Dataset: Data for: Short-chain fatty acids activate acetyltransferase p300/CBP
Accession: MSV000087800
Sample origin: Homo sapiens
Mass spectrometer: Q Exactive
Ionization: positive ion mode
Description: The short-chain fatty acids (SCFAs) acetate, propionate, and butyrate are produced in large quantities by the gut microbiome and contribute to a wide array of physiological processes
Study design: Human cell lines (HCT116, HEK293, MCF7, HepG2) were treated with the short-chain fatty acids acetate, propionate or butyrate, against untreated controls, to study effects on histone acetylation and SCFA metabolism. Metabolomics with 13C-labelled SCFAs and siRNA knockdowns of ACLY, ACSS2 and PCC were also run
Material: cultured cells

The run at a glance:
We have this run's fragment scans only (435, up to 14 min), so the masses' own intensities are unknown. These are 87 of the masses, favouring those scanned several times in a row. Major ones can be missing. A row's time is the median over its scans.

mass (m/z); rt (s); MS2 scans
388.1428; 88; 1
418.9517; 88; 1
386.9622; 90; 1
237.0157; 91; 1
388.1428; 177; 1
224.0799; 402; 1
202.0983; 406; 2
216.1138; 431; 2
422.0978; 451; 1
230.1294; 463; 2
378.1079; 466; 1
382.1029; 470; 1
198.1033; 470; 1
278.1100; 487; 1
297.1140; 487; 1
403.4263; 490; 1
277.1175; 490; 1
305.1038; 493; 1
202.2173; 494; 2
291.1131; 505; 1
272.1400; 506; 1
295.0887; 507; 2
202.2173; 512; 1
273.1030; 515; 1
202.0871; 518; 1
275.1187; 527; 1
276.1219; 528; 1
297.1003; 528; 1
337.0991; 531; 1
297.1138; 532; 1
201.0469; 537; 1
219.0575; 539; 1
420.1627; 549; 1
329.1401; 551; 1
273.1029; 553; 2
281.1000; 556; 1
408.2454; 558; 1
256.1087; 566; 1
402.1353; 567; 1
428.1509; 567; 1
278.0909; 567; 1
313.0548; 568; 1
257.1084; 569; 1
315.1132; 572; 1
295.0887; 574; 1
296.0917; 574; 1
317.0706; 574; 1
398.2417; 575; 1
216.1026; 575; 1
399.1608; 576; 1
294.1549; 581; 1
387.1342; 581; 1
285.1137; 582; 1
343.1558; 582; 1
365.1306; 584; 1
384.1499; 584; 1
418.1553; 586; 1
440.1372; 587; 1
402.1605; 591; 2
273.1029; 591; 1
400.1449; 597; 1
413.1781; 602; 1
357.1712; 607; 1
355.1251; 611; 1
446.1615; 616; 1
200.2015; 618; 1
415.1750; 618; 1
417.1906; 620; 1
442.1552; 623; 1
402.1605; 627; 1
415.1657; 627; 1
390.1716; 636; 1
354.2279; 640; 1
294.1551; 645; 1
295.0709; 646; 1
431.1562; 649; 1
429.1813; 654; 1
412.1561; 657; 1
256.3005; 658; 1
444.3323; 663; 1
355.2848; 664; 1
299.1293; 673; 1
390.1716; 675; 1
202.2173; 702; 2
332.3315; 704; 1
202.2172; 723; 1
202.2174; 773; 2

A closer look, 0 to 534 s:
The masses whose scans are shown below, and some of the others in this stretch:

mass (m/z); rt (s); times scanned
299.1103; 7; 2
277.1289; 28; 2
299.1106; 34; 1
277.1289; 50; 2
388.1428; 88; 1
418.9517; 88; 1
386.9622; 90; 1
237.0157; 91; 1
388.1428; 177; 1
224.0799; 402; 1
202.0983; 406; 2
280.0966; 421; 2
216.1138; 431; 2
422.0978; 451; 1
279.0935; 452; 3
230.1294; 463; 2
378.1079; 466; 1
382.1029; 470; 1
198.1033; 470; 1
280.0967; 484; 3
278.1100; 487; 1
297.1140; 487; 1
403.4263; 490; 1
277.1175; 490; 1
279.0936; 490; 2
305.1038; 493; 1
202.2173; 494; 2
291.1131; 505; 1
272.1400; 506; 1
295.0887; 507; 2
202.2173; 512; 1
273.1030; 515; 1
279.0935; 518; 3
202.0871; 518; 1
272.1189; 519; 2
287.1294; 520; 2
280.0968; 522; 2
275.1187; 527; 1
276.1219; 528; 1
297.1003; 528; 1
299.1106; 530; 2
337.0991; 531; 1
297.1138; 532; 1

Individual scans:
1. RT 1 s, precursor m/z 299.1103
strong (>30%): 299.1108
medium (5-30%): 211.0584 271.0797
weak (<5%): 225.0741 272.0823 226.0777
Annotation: [M+Na]+ of C12H20O7: Triethyl citrate, CCOC(=O)CC(O)(CC(=O)OCC)C(=O)OCC. Class: Carboxylic acids and derivatives.
Fragment ions:
- 211.0584 C8H12NaO5+
- 225.0741 C9H14NaO5+
- 271.0797 C10H16NaO7+
- 299.1108 C12H20NaO7+ (precursor)
Chance of each structure for C12H20O7 [M+Na]+:
- 93% Triethyl citrate, CCOC(=O)CC(O)(CC(=O)OCC)C(=O)OCC
- 7% something else

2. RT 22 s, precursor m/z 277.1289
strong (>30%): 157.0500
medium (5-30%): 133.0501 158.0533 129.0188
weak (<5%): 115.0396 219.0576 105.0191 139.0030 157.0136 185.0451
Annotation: Putatively Triethyl citrate (C12H20O7, [M+H]+): O=C(CC(O)(CC(=O)OCC)C(=O)OCC)OCC. Compound class: Organic acids and derivatives > Carboxylic acids and derivatives.
Fragment ions:
- 105.0191 C3H5O4+
- 115.0396 C5H7O3+
- 129.0188 C5H5O4+

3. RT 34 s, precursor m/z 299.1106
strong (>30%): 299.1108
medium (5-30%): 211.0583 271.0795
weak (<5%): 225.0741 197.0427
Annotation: [M+Na]+ of C12H20O7: Triethyl citrate, CCOC(=O)CC(O)(CC(=O)OCC)C(=O)OCC. Class: Carboxylic acids and derivatives.
Fragment ions:
- 197.0427 C7H10NaO5+
- 211.0583 C8H12NaO5+
- 225.0741 C9H14NaO5+
- 271.0795 C10H16NaO7+
- 299.1108 C12H20NaO7+ (precursor)
Chance of each structure for C12H20O7 [M+Na]+:
- 93% Triethyl citrate, CCOC(=O)CC(O)(CC(=O)OCC)C(=O)OCC
- 7% something else

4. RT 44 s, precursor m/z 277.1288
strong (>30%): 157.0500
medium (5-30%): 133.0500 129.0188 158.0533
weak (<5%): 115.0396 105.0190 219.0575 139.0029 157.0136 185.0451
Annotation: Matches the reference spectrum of Triethyl citrate. Formula C12H20O7, ion [M+H]+, structure CCOC(=O)CC(O)(CC(=O)OCC)C(=O)OCC. Compound class: Organic acids and derivatives / Carboxylic acids and derivatives.
Fragment ions:
- 105.0190 C3H5O4+
- 115.0396 C5H7O3+
- 129.0188 C5H5O4+

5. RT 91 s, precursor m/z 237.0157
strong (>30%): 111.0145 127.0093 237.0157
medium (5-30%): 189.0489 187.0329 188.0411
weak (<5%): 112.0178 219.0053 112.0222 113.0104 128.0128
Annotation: C10H9N2OS2+; most likely C10H8N2OS2 as [M+H]+. No structure assigned. Class: Pyridines and derivatives.
Fragment ions:
- 111.0145 C5H5NS+•
- 127.0093 C5H5NOS+•
- 187.0329 C10H7N2S+
- 189.0489 C10H9N2S+
- 219.0053 C10H7N2S2+
- 237.0157 C10H9N2OS2+ (precursor)
Chance of each structure for C10H8N2OS2 [M+H]+:
- 43% 2-pyridin-2-ylsulfinylsulfanylpyridine, [O-][S+](Sc1ccccn1)c1ccccn1
- 7% 1-oxido-2-(pyridin-2-yldisulfanyl)pyridin-1-ium, [O-][n+]1ccccc1SSc1ccccn1
- 4% 4-pyridin-4-ylsulfinylsulfanylpyridine, O=S(Sc1ccncc1)c1ccncc1
- 46% something else

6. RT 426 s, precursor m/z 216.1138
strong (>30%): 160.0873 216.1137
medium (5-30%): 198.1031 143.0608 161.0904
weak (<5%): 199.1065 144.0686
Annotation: C12H14N3O+; most likely C12H13N3O as [M+H]+. No structure assigned. Class: Quinolines and derivatives.
Fragment ions:
- 143.0608 C9H7N2+
- 160.0873 C9H10N3+
- 198.1031 C12H12N3+
- 216.1137 C12H14N3O+ (precursor)
Chance of each structure for C12H13N3O [M+H]+:
- 19% CCC(=O)NNc1ccc2ccccc2n1 (in silico)
- 81% something else

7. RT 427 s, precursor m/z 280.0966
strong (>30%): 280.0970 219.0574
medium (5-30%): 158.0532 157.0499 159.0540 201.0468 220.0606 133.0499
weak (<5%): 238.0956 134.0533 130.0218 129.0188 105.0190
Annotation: Best ion formula, uncertain: C18H16OP+. The selected precursor is its M+1 isotope peak.

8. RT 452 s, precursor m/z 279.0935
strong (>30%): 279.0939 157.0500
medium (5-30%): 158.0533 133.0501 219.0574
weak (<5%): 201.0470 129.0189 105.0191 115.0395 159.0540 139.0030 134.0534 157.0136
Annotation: Best ion formula, uncertain: C18H16OP+.

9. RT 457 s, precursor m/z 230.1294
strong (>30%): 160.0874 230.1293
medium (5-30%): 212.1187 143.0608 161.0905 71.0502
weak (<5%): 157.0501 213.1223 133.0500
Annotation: C13H16N3O+; most likely C13H15N3O as [M+H]+. No structure assigned.
Fragment ions:
- 71.0502 C4H7O+
- 143.0608 C9H7N2+
- 160.0874 C9H10N3+
- 212.1187 C13H14N3+
- 230.1293 C13H16N3O+ (precursor)
Chance of each structure for C13H15N3O [M+H]+:
- 9% CCCC(=O)NNc1ccc2ccccc2n1 (in silico)
- 4% CC(C)C(=O)NNc1ccc2ccccc2n1 (in silico)
- 87% something else

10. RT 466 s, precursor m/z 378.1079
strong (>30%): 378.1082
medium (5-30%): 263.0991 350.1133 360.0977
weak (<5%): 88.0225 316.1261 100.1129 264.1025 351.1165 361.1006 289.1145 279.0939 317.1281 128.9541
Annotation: Best ion formula, uncertain: C21H17FN3OS+.
Fragment ions:
- 88.0225 C3H6NS+
- 263.0991 C17H12FN2+
- 289.1145 C19H14FN2+
- 316.1261 C20H15FN3+
- 350.1133 C20H17FN3S+
- 360.0977 C21H15FN3S+
- 378.1082 C21H17FN3OS+ (precursor)

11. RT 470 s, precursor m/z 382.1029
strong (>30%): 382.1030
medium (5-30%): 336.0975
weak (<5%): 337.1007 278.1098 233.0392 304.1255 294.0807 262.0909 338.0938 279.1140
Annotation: Losses from the precursor: CH2O2 to 336.0975. Ranked ion formulas (unconfirmed): C20H17FN3O2S+, score 0.09.

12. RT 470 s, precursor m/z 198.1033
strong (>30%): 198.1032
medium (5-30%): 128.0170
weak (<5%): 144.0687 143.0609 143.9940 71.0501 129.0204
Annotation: Composition C12H12N3+; not identified further. A better scan would help confirm this.

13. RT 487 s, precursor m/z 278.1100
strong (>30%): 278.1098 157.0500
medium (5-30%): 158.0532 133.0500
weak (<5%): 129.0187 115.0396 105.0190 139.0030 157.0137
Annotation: Unassigned.

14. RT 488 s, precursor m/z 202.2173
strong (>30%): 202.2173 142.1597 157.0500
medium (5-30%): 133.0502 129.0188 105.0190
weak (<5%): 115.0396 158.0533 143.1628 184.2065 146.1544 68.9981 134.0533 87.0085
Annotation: C12H28NO+; most likely C12H27NO as [M+H]+. No structure assigned.

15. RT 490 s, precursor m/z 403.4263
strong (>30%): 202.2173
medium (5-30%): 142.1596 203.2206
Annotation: Comes out with scan 14, and the two masses fit one molecule, C12H27NO, as [M+H]+ there and [2M+H]+ here. The ion is then C24H55N2O2+.
Fragment ions:
- 142.1596 C9H20N+
- 202.2173 C12H28NO+

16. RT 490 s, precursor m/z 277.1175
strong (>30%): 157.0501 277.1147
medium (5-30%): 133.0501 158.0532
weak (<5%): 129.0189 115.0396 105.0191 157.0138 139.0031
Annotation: No confident match or formula.

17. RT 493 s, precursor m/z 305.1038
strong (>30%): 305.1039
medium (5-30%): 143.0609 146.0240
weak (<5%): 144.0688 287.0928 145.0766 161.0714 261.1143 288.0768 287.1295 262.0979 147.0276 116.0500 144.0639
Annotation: C17H13N4O2+; most likely C17H12N4O2 as [M+H]+. No structure assigned. Class: Diazanaphthalenes.
Fragment ions:
- 116.0500 C8H6N+
- 143.0609 C9H7N2+
- 144.0688 C9H8N2+•
- 145.0766 C9H9N2+
- 161.0714 C9H9N2O+
- 261.1143 C16H13N4+
- 262.0979 C16H12N3O+
- 305.1039 C17H13N4O2+ (precursor)
Chance of each structure for C17H12N4O2 [M+H]+:
- 21% O=c1[nH]c2ccccc2c(=O)n1N=Cc1c[nH]c2ccccc12
- 13% O=c1[nH]c2ccccc2c(=O)n1Nc1ccc2ccccc2n1 (in silico)
- 66% something else

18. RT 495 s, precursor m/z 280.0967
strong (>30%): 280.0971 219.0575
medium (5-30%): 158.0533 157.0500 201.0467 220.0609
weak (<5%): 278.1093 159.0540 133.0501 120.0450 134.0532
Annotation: Best ion formula, uncertain: C18H16OP+. The selected precursor is its M+1 isotope peak.

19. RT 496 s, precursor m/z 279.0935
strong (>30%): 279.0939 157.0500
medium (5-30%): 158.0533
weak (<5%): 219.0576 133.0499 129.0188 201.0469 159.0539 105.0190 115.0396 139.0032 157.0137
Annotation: Best ion formula, uncertain: C18H16OP+.

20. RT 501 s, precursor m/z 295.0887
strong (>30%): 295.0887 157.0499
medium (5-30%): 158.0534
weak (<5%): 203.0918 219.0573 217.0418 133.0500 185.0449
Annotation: Best ion formula, uncertain: C18H16O2P+. A better scan would help confirm this.

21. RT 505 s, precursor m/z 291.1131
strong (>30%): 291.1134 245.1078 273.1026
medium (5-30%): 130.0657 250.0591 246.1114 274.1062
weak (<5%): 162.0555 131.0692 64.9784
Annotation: C18H15N2O2+; most likely C18H14N2O2 as [M+H]+. No structure assigned.
Fragment ions:
- 130.0657 C9H8N+
- 162.0555 C9H8NO2+
- 245.1078 C17H13N2+
- 273.1026 C18H13N2O+
- 291.1134 C18H15N2O2+ (precursor)

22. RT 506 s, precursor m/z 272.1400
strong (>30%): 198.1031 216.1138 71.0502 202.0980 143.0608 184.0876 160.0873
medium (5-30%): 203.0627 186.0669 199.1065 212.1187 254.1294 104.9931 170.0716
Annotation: C15H18N3O2+; most likely C15H17N3O2 as [M+H]+. No structure assigned.
Fragment ions:
- 71.0502 C4H7O+
- 143.0608 C9H7N2+
- 160.0873 C9H10N3+
- 170.0716 C10H8N3+
- 184.0876 C11H10N3+
- 186.0669 C10H8N3O+
- 198.1031 C12H12N3+
- 202.0980 C11H12N3O+
- 212.1187 C13H14N3+
- 216.1138 C12H14N3O+
- 254.1294 C15H16N3O+

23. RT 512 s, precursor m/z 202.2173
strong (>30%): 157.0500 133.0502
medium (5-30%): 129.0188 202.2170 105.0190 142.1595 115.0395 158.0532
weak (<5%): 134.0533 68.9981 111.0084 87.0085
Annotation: Best ion formula, uncertain: C12H28NO+. The call may need more than this one scan. Some main peaks are unassigned, so the spectrum may be mixed.

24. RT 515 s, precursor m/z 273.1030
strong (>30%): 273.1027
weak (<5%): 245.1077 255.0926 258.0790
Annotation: C18H13N2O+; most likely C18H12N2O as [M+H]+. No structure assigned.
Fragment ions:
- 245.1077 C17H13N2+
- 255.0926 C18H11N2+
- 258.0790 C17H10N2O+•
- 273.1027 C18H13N2O+ (precursor)
Chance of each structure for C18H12N2O [M+H]+:
- 24% 5,7-dihydroindolo[2,3-b]carbazol-6-ol, Oc1c2[nH]c3ccccc3c2cc2c1[nH]c1ccccc12
- 22% 11,12-dihydroindolo[2,3-a]carbazol-5-ol, Oc1cc2c3ccccc3[nH]c2c2[nH]c3ccccc3c12
- 14% O=C1C2=C3Nc4ccccc4C3C=CN2c2ccccc21
- 5% 3-(quinolin-8-ylmethylidene)-1H-indol-2-one, O=C1Nc2ccccc2C1=Cc1cccc2cccnc12
- 35% something else

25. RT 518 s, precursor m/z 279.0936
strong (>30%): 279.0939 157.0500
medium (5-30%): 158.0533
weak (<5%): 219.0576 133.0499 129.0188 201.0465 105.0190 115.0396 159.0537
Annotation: Best ion formula, uncertain: C18H16OP+.

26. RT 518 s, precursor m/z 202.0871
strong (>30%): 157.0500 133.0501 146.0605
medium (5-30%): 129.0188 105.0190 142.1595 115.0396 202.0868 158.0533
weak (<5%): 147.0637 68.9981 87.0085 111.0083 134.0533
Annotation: No annotation.

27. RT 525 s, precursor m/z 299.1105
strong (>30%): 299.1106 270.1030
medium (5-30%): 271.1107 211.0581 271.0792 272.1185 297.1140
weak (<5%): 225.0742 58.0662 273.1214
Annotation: Composition C12H20NaO7+; not identified further.

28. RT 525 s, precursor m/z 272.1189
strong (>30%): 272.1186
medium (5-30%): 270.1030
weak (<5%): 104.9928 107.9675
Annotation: Best ion formula, uncertain: C18H14N3+. A better scan would help confirm this.

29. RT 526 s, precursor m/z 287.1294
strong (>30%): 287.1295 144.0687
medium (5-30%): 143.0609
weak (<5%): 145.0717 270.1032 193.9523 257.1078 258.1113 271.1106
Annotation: Best ion formula, uncertain: C18H15N4+.
Fragment ions:
- 143.0609 C9H7N2+
- 144.0687 C9H8N2+•
- 270.1032 C18H12N3+
- 287.1295 C18H15N4+ (precursor)

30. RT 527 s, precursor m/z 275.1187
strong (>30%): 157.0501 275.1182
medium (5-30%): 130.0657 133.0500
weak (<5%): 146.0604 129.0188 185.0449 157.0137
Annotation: Fragments with one fitting formula: 130.0657 C9H8N+.

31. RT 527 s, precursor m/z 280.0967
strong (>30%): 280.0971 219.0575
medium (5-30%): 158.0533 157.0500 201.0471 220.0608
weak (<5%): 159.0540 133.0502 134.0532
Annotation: Best ion formula, uncertain: C18H16OP+. The selected precursor is its M+1 isotope peak.

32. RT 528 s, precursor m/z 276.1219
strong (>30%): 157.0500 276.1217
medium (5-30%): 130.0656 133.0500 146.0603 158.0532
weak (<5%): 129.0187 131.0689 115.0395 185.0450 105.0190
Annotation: Best ion formula, uncertain: C13H19NNaO4+.
Fragment ions:
- 130.0656 C9H8N+
- 146.0603 C9H8NO+
- 276.1217 C13H19NNaO4+ (precursor)

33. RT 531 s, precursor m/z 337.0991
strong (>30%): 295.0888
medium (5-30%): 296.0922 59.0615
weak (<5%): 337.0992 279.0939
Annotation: Losses from the precursor: C2H2O to 295.0888. Ranked ion formulas (unconfirmed): C20H18O3P+, score 0.16.

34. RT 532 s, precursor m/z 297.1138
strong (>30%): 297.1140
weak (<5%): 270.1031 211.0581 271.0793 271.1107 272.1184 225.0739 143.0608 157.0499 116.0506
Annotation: Losses from the precursor: HCN to 270.1031. Fragments with one fitting formula: 143.0608 C9H7N2+.

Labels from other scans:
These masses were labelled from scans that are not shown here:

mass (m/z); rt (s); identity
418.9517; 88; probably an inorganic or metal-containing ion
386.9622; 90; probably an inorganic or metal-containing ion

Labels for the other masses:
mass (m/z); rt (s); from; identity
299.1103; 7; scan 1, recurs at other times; Triethyl citrate, C12H20O7 [M+Na]+, usually a lab contaminant (perhaps background, or a peak's tail)
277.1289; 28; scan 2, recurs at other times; putatively Triethyl citrate, C12H20O7 [M+H]+, usually a lab contaminant (perhaps background, or a peak's tail)
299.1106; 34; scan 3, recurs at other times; Triethyl citrate, C12H20O7 [M+Na]+, usually a lab contaminant (perhaps background, or a peak's tail)
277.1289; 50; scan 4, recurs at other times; putatively Triethyl citrate, C12H20O7 [M+H]+, usually a lab contaminant (perhaps background, or a peak's tail)
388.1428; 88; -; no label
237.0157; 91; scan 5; probably C10H8N2OS2 [M+H]+
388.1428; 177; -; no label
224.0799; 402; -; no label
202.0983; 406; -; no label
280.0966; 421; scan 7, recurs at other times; perhaps an isotope peak of C18H16OP+ (perhaps background, or a peak's tail)
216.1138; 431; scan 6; probably C12H13N3O [M+H]+
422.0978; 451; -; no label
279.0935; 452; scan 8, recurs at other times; tentatively C18H16OP+ (perhaps background, or a peak's tail)
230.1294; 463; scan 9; probably C13H15N3O [M+H]+
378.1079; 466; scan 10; tentatively C21H17FN3OS+
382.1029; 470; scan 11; no label
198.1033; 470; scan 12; probably C12H12N3+
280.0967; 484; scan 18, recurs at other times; perhaps an isotope peak of C18H16OP+ (perhaps background, or a peak's tail)
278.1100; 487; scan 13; no label
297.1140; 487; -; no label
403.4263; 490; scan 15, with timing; probably [2M+H]+ of the molecule that gives 202.2173 (C12H27NO)
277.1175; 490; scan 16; no label
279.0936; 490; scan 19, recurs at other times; tentatively C18H16OP+ (perhaps background, or a peak's tail)
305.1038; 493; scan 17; probably C17H12N4O2 [M+H]+
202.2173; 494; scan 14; probably C12H27NO [M+H]+
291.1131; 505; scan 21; probably C18H14N2O2 [M+H]+
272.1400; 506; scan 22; probably C15H17N3O2 [M+H]+
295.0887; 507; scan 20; tentatively C18H16O2P+
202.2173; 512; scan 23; tentatively C12H28NO+ (the spectrum may be mixed)
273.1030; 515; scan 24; probably C18H12N2O [M+H]+
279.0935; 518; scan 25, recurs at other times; tentatively C18H16OP+ (perhaps background, or a peak's tail)
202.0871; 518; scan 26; no label
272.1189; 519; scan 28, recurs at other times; tentatively C18H14N3+ (perhaps background, or a peak's tail)
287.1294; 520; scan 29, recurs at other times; tentatively C18H15N4+ (perhaps background, or a peak's tail)
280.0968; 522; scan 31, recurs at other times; perhaps an isotope peak of C18H16OP+ (perhaps background, or a peak's tail)
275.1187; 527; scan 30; no label
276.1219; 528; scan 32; tentatively C13H19NNaO4+
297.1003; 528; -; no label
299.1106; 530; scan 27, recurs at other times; probably C12H20NaO7+ (perhaps background, or a peak's tail)
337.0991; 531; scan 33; no label
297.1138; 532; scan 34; no label

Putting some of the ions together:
- At 494 s, 2 masses probably come from one molecule, C12H27NO: 202.2173 [M+H]+ and 403.4263 [2M+H]+.